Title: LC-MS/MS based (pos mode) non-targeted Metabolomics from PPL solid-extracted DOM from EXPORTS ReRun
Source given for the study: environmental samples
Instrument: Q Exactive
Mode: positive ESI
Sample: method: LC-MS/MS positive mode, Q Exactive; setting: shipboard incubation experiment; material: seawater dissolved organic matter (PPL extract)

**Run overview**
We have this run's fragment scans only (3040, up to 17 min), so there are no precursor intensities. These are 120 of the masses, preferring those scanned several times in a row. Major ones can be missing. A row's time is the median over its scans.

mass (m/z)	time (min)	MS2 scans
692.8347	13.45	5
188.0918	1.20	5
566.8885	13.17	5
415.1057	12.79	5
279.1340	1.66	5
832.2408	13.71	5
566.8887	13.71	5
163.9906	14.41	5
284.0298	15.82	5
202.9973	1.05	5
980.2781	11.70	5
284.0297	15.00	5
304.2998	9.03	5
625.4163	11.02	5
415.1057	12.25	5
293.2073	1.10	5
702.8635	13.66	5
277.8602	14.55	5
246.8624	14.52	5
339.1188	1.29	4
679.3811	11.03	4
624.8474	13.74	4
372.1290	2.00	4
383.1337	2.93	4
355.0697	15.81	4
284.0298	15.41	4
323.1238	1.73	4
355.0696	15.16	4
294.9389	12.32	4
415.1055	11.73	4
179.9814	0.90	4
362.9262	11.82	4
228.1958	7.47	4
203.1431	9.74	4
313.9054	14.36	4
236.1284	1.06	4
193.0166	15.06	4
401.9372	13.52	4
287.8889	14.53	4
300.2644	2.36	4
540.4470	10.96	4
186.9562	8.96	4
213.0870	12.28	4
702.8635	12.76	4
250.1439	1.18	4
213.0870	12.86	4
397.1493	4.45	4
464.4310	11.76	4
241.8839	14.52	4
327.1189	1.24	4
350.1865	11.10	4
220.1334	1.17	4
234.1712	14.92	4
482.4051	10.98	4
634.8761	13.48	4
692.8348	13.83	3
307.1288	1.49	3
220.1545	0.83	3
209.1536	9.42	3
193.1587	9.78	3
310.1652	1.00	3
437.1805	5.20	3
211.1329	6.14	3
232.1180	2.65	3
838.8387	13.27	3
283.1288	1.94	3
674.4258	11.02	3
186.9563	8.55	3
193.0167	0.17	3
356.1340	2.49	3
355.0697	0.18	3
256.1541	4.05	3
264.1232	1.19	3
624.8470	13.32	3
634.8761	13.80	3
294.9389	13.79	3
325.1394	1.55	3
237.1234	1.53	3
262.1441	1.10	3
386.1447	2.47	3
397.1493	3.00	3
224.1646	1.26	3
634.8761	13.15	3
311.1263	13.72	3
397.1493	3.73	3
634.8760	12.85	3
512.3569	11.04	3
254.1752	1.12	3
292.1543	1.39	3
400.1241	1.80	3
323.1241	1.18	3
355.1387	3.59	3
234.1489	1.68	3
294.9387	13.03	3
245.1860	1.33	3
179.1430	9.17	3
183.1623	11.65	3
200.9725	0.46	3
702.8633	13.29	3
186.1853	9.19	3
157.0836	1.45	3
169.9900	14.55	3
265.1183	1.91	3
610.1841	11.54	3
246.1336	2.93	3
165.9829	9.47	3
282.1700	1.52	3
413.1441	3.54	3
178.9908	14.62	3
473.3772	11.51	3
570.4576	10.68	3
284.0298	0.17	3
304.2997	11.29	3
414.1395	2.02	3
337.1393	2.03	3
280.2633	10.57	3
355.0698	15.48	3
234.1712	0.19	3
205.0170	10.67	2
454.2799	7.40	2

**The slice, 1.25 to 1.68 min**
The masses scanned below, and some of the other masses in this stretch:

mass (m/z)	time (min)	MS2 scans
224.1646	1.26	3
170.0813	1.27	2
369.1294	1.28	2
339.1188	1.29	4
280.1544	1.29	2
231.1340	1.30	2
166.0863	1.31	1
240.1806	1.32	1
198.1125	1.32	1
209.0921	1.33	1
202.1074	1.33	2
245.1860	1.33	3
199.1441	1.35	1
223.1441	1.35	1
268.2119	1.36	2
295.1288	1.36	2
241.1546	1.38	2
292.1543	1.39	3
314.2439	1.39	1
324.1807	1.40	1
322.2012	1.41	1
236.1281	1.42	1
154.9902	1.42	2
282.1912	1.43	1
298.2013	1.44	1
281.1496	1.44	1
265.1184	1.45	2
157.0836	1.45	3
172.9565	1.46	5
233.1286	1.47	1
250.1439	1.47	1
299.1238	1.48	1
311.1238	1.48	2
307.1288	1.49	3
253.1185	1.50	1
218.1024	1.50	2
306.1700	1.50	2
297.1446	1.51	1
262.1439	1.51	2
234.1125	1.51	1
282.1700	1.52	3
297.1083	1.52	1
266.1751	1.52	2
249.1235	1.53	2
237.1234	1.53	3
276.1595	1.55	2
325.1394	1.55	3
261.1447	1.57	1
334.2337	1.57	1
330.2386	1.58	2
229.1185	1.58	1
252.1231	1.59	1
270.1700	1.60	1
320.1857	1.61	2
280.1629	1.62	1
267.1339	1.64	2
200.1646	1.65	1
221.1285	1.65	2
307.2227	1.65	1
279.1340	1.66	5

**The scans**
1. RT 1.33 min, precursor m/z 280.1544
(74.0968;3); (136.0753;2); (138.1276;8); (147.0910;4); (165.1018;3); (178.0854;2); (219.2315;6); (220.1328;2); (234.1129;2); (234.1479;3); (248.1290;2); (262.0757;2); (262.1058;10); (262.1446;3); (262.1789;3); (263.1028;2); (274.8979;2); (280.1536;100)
Best ion formula, uncertain: C15H22NO4+.

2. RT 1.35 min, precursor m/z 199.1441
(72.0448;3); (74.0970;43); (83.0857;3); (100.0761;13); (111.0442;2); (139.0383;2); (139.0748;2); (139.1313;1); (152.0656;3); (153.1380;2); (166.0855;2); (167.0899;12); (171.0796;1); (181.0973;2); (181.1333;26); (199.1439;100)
Best ion formula, uncertain: C10H19N2O2+.
Annotated peaks: 72.0448 C3H6NO+; 74.0970 C4H12N+; 83.0857 C6H11+; 100.0761 C5H10NO+ loss of C5H9NO; 111.0442 C6H7O2+ loss of C4H12N2; 153.1380 C9H17N2+ loss of CH2O2; 181.1333 C10H17N2O+ loss of H2O; 199.1439 precursor

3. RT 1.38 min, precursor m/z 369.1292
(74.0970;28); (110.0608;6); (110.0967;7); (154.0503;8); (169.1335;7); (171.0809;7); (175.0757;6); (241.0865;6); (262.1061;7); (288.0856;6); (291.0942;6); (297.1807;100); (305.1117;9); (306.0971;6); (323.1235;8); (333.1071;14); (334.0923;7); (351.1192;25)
Best ion formula, uncertain: C16H21N2O8+. Another ion of the same compound would help confirm this.

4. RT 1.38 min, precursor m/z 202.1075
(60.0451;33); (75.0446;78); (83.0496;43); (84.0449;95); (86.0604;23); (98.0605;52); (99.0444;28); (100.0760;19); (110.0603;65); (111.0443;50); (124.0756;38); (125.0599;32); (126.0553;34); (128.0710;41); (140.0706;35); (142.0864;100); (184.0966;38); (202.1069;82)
Ion formula C9H16NO4+; adduct and structure open.
Annotated peaks: 60.0451 C2H6NO+; 75.0446 C3H7O2+; 83.0496 C5H7O+; 84.0449 C4H6NO+; 86.0604 C4H8NO+; 98.0605 C5H8NO+; 99.0444 C5H7O2+; 100.0760 C5H10NO+; 110.0603 C6H8NO+ loss of C3H8O3; 111.0443 C6H7O2+ loss of C3H9NO2; 124.0756 C7H10NO+ loss of C2H6O3; 125.0599 C7H9O2+ loss of C2H7NO2; 126.0553 C6H8NO2+ loss of C3H8O2; 128.0710 C6H10NO2+ loss of C3H6O2; 140.0706 C7H10NO2+ loss of C2H6O2; 142.0864 C7H12NO2+ loss of C2H4O2; 184.0966 C9H14NO3+ loss of H2O; 202.1069 precursor

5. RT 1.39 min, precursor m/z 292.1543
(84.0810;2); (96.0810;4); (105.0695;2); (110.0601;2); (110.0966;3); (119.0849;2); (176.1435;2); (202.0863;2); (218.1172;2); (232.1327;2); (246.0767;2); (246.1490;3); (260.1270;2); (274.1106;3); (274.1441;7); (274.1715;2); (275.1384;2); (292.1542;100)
Ion formula C16H22NO4+; adduct and structure open.
Annotated peaks: 84.0810 C5H10N+; 96.0810 C6H10N+; 105.0695 C8H9+; 110.0601 C6H8NO+; 110.0966 C7H12N+; 119.0849 C9H11+; 176.1435 C12H18N+; 202.0863 C12H12NO2+ loss of C4H10O2; 218.1172 C13H16NO2+ loss of C3H6O2; 246.1490 C15H20NO2+ loss of CH2O2; 274.1441 C16H20NO3+ loss of H2O; 292.1542 precursor

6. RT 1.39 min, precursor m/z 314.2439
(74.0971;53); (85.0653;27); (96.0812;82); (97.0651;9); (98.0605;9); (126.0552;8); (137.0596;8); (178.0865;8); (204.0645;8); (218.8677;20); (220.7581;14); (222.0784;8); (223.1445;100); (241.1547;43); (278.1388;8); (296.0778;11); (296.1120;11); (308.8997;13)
C16H32N3O3+; most likely C16H31N3O3 as [M+H]+. No structure assigned. A better scan would help confirm this.
Annotated peaks: 74.0971 C4H12N+; 85.0653 C5H9O+; 96.0812 C6H10N+; 97.0651 C6H9O+; 98.0605 C5H8NO+; 126.0552 C6H8NO2+; 137.0596 C8H9O2+; 241.1547 C12H21N2O3+ loss of C4H11N

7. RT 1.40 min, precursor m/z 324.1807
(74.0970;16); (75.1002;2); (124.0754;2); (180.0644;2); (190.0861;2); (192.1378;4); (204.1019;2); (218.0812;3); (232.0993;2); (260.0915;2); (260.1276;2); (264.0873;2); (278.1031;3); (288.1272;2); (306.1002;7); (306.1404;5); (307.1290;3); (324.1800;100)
Best ion formula, uncertain: C17H26NO5+. Another ion of the same compound would help confirm this.

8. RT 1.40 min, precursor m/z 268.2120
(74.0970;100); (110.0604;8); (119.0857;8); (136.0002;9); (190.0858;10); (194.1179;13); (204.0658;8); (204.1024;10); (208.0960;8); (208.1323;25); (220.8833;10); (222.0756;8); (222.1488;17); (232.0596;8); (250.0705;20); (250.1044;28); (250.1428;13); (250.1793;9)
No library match. No formula scored well. By mass alone: 74.0970 C4H12N+.

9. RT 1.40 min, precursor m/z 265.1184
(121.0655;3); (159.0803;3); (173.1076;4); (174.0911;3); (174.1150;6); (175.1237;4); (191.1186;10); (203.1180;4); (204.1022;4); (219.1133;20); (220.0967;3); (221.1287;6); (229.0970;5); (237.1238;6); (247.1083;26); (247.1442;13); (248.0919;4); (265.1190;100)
Ion formula C13H17N2O4+; adduct and structure open.
Annotated peaks: 121.0655 C8H9O+; 159.0803 C11H11O+; 173.1076 C11H13N2+ loss of C2H4O4; 174.0911 C11H12NO+ loss of C2H5NO3; 174.1150 C11H14N2+•; 175.1237 C11H15N2+ loss of C2H2O4; 191.1186 C11H15N2O+ loss of C2H2O3; 203.1180 C12H15N2O+ loss of CH2O3; 204.1022 C12H14NO2+ loss of CH3NO2; 219.1133 C12H15N2O2+ loss of CH2O2; 220.0967 C12H14NO3+ loss of CH3NO; 221.1287 C12H17N2O2+ loss of CO2; 229.0970 C13H13N2O2+ loss of 2 H2O; 237.1238 C12H17N2O3+ loss of CO; 247.1083 C13H15N2O3+ loss of H2O; 248.0919 C13H14NO4+ loss of NH3; 265.1190 precursor

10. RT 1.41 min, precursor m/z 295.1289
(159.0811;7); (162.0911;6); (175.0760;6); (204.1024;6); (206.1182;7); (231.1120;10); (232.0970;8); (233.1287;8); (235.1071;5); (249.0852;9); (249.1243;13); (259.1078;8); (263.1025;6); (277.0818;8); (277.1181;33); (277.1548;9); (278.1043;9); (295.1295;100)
Ion formula C14H19N2O5+; adduct and structure open.
Annotated peaks: 159.0811 C11H11O+; 162.0911 C10H12NO+; 175.0760 C11H11O2+; 204.1024 C12H14NO2+ loss of C2H5NO3; 206.1182 C12H16NO2+ loss of C2H3NO3; 232.0970 C13H14NO3+ loss of CH5NO2; 233.1287 C13H17N2O2+ loss of CH2O3; 249.1243 C13H17N2O3+ loss of CH2O2; 259.1078 C14H15N2O3+ loss of 2 H2O; 263.1025 C13H15N2O4+ loss of CH4O; 277.1181 C14H17N2O4+ loss of H2O; 295.1295 precursor

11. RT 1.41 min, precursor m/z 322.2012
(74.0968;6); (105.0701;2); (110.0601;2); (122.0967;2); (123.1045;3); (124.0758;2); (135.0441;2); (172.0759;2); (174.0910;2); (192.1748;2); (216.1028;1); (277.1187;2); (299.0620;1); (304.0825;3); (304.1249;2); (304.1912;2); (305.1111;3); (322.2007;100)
C18H28NO4+; most likely C18H27NO4 as [M+H]+. No structure assigned.
Annotated peaks: 74.0968 C4H12N+; 105.0701 C8H9+; 110.0601 C6H8NO+; 122.0967 C8H12N+; 124.0758 C7H10NO+; 135.0441 C8H7O2+; 172.0759 C11H10NO+; 174.0910 C11H12NO+; 192.1748 C13H22N+; 304.1912 C18H26NO3+ loss of H2O; 322.2007 precursor

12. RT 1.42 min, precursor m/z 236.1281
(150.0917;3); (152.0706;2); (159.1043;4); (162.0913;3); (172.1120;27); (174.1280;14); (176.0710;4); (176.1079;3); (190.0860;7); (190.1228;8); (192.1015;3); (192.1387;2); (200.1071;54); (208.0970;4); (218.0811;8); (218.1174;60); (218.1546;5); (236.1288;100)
C13H18NO3+; most likely C13H17NO3 as [M+H]+. No structure assigned.
Candidates for C13H17NO3 [M+H]+, with the chance of each: Virosine B, O=C1C=C2CC3C(O)CC2(O1)C1CCCCN31 (0.08); O=C1C=C2CC(O)C3CC2(O1)C1CCCCN31 (0.04); something else (0.88)
Annotated peaks: 150.0917 C9H12NO+ loss of C4H6O2; 162.0913 C10H12NO+ loss of C3H6O2; 172.1120 C12H14N+ loss of CH2O2 + H2O; 174.1280 C12H16N+ loss of CH2O3; 176.0710 C10H10NO2+ loss of C3H8O; 176.1079 C11H14NO+ loss of C2H4O2; 190.0860 C11H12NO2+ loss of C2H6O; 190.1228 C12H16NO+ loss of CH2O2; 192.1015 C11H14NO2+ loss of C2H4O; 200.1071 C13H14NO+ loss of 2 H2O; 208.0970 C11H14NO3+ loss of C2H4; 218.1174 C13H16NO2+ loss of H2O; 236.1288 precursor

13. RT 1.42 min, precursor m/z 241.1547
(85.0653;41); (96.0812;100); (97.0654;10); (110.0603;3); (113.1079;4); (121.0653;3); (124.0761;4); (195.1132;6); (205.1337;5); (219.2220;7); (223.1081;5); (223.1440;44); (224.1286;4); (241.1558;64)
Ion formula C12H21N2O3+; adduct and structure open.
Annotated peaks: 85.0653 C5H9O+; 96.0812 C6H10N+; 97.0654 C6H9O+; 124.0761 C7H10NO+; 195.1132 C10H15N2O2+ loss of C2H6O; 205.1337 C12H17N2O+ loss of 2 H2O; 223.1440 C12H19N2O2+ loss of H2O; 241.1558 precursor

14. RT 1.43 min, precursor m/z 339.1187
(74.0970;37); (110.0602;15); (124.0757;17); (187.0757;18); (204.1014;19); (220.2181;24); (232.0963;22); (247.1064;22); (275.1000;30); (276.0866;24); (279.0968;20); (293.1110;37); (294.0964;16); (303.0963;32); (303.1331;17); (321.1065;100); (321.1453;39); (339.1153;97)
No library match. No formula scored well. By mass alone: 124.0757 C7H10NO+, 110.0602 C6H8NO+, 74.0970 C4H12N+.

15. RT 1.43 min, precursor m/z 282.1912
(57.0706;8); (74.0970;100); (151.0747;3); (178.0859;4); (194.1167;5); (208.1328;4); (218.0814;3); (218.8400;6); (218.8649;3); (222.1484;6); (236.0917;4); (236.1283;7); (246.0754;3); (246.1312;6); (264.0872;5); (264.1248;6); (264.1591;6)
Best ion formula, uncertain: C12H28NO6+. The call may need more than this one scan.
Annotated peaks: 57.0706 C4H9+

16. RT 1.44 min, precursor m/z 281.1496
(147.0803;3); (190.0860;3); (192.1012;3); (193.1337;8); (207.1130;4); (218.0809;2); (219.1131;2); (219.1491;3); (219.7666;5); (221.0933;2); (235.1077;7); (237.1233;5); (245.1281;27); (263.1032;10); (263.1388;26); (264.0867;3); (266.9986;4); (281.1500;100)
Ion formula C14H21N2O4+; adduct and structure open. A better scan would help confirm this.
Annotated peaks: 147.0803 C10H11O+; 190.0860 C11H12NO2+ loss of C3H9NO2; 193.1337 C11H17N2O+ loss of C3H4O3; 207.1130 C11H15N2O2+ loss of C3H6O2; 218.0809 C12H12NO3+; 219.1131 C12H15N2O2+ loss of C2H6O2; 219.1491 C13H19N2O+ loss of CH2O3; 221.0933 C11H13N2O3+ loss of C3H8O; 235.1077 C12H15N2O3+ loss of C2H6O; 237.1233 C12H17N2O3+ loss of C2H4O; 245.1281 C14H17N2O2+ loss of 2 H2O; 263.1388 C14H19N2O3+ loss of H2O; 281.1500 precursor

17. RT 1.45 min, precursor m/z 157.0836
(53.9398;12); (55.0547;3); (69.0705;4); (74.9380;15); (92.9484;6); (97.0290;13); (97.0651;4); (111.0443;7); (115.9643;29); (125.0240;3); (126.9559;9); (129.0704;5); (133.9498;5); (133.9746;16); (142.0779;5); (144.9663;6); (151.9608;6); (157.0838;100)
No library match. No formula scored well. By mass alone: 111.0443 C6H7O2+, 97.0290 C5H5O2+.

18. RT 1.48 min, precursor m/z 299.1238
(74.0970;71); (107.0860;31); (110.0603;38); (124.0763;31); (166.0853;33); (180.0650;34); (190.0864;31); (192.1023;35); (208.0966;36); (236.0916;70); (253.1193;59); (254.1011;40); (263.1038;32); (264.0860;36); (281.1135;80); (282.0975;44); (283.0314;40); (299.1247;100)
C13H19N2O6+; most likely C13H18N2O6 as [M+H]+. No structure assigned. A better scan would help confirm this.
Annotated peaks: 74.0970 C4H12N+; 107.0860 C8H11+; 110.0603 C6H8NO+; 124.0763 C7H10NO+; 180.0650 C9H10NO3+; 190.0864 C11H12NO2+; 192.1023 C11H14NO2+; 208.0966 C11H14NO3+ loss of C2H5NO3; 236.0916 C12H14NO4+ loss of CH5NO2; 253.1193 C12H17N2O4+ loss of CH2O2; 263.1038 C13H15N2O4+ loss of 2 H2O; 281.1135 C13H17N2O5+ loss of H2O; 282.0975 C13H16NO6+ loss of NH3; 299.1247 precursor

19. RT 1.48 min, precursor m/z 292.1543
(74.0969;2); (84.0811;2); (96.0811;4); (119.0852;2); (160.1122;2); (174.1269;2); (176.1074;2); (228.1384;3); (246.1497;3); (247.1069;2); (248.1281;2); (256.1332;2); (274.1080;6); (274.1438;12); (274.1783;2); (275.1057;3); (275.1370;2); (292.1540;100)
Ion formula C16H22NO4+; adduct and structure open.
Annotated peaks: 74.0969 C4H12N+; 84.0811 C5H10N+; 96.0811 C6H10N+; 119.0852 C9H11+; 160.1122 C11H14N+; 176.1074 C11H14NO+; 228.1384 C15H18NO+ loss of CH2O2 + H2O; 246.1497 C15H20NO2+ loss of CH2O2; 248.1281 C14H18NO3+ loss of C2H4O; 256.1332 C16H18NO2+ loss of 2 H2O; 274.1438 C16H20NO3+ loss of H2O; 292.1540 precursor

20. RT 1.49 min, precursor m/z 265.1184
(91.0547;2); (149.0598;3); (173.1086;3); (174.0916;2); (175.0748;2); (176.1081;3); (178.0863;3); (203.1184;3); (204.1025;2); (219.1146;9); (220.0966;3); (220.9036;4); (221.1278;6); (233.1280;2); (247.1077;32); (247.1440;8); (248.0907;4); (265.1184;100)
Ion formula C13H17N2O4+; adduct and structure open.
Annotated peaks: 91.0547 C7H7+; 149.0598 C9H9O2+; 173.1086 C11H13N2+ loss of C2H4O4; 174.0916 C11H12NO+ loss of C2H5NO3; 176.1081 C11H14NO+ loss of C2H3NO3; 178.0863 C10H12NO2+ loss of C3H5NO2; 203.1184 C12H15N2O+ loss of CH2O3; 204.1025 C12H14NO2+ loss of CH3NO2; 220.0966 C12H14NO3+ loss of CH3NO; 247.1077 C13H15N2O3+ loss of H2O; 265.1184 precursor

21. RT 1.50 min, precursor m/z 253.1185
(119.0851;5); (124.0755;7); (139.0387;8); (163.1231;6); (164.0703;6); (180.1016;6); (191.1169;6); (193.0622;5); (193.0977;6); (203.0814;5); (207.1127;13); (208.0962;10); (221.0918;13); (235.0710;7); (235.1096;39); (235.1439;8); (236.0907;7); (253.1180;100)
C12H17N2O4+; most likely C12H16N2O4 as [M+H]+. No structure assigned.
Annotated peaks: 119.0851 C9H11+; 124.0755 C7H10NO+; 139.0387 C7H7O3+; 163.1231 C10H15N2+ loss of C2H2O4; 164.0703 C9H10NO2+ loss of C3H7NO2; 180.1016 C10H14NO2+ loss of C2H3NO2; 193.0622 C9H9N2O3+ loss of C3H8O; 193.0977 C10H13N2O2+ loss of C2H4O2; 203.0814 C11H11N2O2+; 207.1127 C11H15N2O2+ loss of CH2O2; 221.0918 C11H13N2O3+ loss of CH4O; 253.1180 precursor

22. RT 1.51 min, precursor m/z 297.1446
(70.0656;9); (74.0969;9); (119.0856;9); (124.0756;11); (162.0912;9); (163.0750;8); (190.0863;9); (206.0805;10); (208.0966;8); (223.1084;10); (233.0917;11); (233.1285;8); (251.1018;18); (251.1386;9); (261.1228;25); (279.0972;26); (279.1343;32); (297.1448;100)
Best ion formula, uncertain: C14H21N2O5+.
Annotated peaks: 70.0656 C4H8N+; 74.0969 C4H12N+; 119.0856 C9H11+; 124.0756 C7H10NO+; 162.0912 C10H12NO+; 163.0750 C10H11O2+; 190.0863 C11H12NO2+; 208.0966 C11H14NO3+ loss of C3H7NO2; 223.1084 C11H15N2O3+ loss of C3H6O2; 233.0917 C12H13N2O3+; 233.1285 C13H17N2O2+ loss of CH2O2 + H2O; 279.1343 C14H19N2O4+ loss of H2O; 297.1448 precursor

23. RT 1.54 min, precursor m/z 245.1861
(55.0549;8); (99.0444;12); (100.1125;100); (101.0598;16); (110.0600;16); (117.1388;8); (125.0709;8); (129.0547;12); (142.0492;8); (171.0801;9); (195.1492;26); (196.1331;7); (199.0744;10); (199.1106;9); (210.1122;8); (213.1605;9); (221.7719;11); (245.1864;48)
C12H25N2O3+; most likely C12H24N2O3 as [M+H]+. No structure assigned.
Candidates for C12H24N2O3 [M+H]+, with the chance of each: 6-(6-aminohexylamino)-6-oxohexanoic acid, NCCCCCCNC(=O)CCCCC(=O)O (in silico) (0.13); COC(=O)CCCC(=O)NCCCCCCN (in silico) (0.04); something else (0.83)
Annotated peaks: 55.0549 C4H7+; 99.0444 C5H7O2+; 100.1125 C6H14N+; 101.0598 C5H9O2+; 110.0600 C6H8NO+; 117.1388 C6H17N2+; 125.0709 C6H9N2O+; 129.0547 C6H9O3+; 195.1492 C11H19N2O+; 196.1331 C11H18NO2+; 213.1605 C11H21N2O2+ loss of CH4O; 245.1864 precursor

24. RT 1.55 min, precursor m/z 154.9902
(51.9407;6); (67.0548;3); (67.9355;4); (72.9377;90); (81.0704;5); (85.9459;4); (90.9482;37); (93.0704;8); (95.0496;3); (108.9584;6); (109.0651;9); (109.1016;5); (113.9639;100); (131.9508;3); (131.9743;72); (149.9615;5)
Reads as inorganic or metal-containing ion.

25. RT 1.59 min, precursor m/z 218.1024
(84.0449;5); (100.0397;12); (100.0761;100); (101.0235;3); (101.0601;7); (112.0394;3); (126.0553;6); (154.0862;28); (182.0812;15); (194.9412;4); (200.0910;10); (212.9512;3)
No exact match. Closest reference: 3-hydroxybutyroyl 5-aminovaleric acid, CC(O)CC(=O)NCCCCC(=O)O ([M+H]+ 204.1230), shifted by +13.9793 (+O -H2). Formula C9H15NO5, [M+H]+. Treat the relationship as a lead only.
Annotated peaks: 100.0397 C4H6NO2+; 100.0761 C5H10NO+; 101.0235 C4H5O3+; 101.0601 C5H9O2+; 154.0862 C8H12NO2+ loss of CH2O2 + H2O; 182.0812 C9H12NO3+ loss of 2 H2O

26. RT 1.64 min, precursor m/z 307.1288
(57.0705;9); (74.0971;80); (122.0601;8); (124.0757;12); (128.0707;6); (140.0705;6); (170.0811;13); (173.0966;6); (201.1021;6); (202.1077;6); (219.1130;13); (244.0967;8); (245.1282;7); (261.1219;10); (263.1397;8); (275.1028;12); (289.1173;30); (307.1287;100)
Best ion formula, uncertain: C15H19N2O5+.
Annotated peaks: 57.0705 C4H9+; 74.0971 C4H12N+; 122.0601 C7H8NO+; 124.0757 C7H10NO+; 128.0707 C6H10NO2+; 140.0705 C7H10NO2+; 170.0811 C8H12NO3+; 173.0966 C12H13O+; 201.1021 C12H13N2O+; 202.1077 C9H16NO4+; 219.1130 C12H15N2O2+ loss of C3H4O3; 244.0967 C14H14NO3+ loss of CH5NO2; 245.1282 C14H17N2O2+ loss of CH2O3; 263.1397 C14H19N2O3+ loss of CO2; 275.1028 C14H15N2O4+ loss of CH4O; 307.1287 precursor

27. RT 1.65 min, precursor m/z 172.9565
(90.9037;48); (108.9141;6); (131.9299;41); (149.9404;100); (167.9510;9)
Reads as inorganic or metal-containing ion.

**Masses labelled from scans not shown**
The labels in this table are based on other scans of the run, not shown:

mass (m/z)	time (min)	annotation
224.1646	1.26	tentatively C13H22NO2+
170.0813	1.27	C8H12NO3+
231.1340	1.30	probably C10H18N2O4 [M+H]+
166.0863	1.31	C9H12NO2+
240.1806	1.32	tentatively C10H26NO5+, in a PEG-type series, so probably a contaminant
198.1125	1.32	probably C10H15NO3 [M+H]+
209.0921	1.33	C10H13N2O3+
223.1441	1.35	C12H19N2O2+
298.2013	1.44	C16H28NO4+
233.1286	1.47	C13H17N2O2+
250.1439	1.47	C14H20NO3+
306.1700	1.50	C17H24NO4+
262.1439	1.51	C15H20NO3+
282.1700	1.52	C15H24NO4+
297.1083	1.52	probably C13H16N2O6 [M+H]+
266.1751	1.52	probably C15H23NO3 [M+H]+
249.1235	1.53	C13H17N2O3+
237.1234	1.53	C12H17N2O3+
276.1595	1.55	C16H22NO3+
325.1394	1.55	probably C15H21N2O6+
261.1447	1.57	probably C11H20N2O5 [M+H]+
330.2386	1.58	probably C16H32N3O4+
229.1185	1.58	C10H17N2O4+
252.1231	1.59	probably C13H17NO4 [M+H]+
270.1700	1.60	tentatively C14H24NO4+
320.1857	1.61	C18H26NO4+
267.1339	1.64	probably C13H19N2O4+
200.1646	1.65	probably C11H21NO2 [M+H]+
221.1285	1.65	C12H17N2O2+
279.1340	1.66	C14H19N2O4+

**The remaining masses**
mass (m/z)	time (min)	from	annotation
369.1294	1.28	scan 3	tentatively C16H21N2O8+
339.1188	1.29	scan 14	unlabelled
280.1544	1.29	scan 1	tentatively C15H22NO4+
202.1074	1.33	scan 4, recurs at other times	C9H16NO4+ (perhaps background, or a peak's tail)
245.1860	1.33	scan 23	probably C12H24N2O3 [M+H]+
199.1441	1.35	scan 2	tentatively C10H19N2O2+
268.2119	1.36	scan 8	unlabelled
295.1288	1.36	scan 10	C14H19N2O5+
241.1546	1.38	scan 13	C12H21N2O3+
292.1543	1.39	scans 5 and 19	C16H22NO4+
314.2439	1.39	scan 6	probably C16H31N3O3 [M+H]+
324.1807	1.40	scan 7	tentatively C17H26NO5+
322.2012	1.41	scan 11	probably C18H27NO4 [M+H]+
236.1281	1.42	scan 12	probably C13H17NO3 [M+H]+
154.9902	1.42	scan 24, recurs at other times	probably an inorganic or metal-containing ion (perhaps background, or a peak's tail)
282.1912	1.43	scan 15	tentatively C12H28NO6+
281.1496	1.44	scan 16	probably C14H21N2O4+
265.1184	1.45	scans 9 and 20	C13H17N2O4+
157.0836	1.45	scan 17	unlabelled
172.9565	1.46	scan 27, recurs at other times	probably an inorganic or metal-containing ion (perhaps background, or a peak's tail)
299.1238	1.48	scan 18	probably C13H18N2O6 [M+H]+
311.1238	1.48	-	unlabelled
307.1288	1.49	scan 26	tentatively C15H19N2O5+
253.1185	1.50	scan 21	probably C12H16N2O4 [M+H]+
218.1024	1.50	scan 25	probably C9H15NO5 [M+H]+
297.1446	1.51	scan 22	tentatively C14H21N2O5+
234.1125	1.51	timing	probably [M+H-H2O]+ of the molecule that gives 252.1231 (C13H17NO4)
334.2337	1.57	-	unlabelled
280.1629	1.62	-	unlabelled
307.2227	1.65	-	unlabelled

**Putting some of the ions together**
- At 1.59 min, 2 masses probably come from one molecule, C13H17NO4: 252.1231 [M+H]+ and 234.1125 [M+H-H2O]+.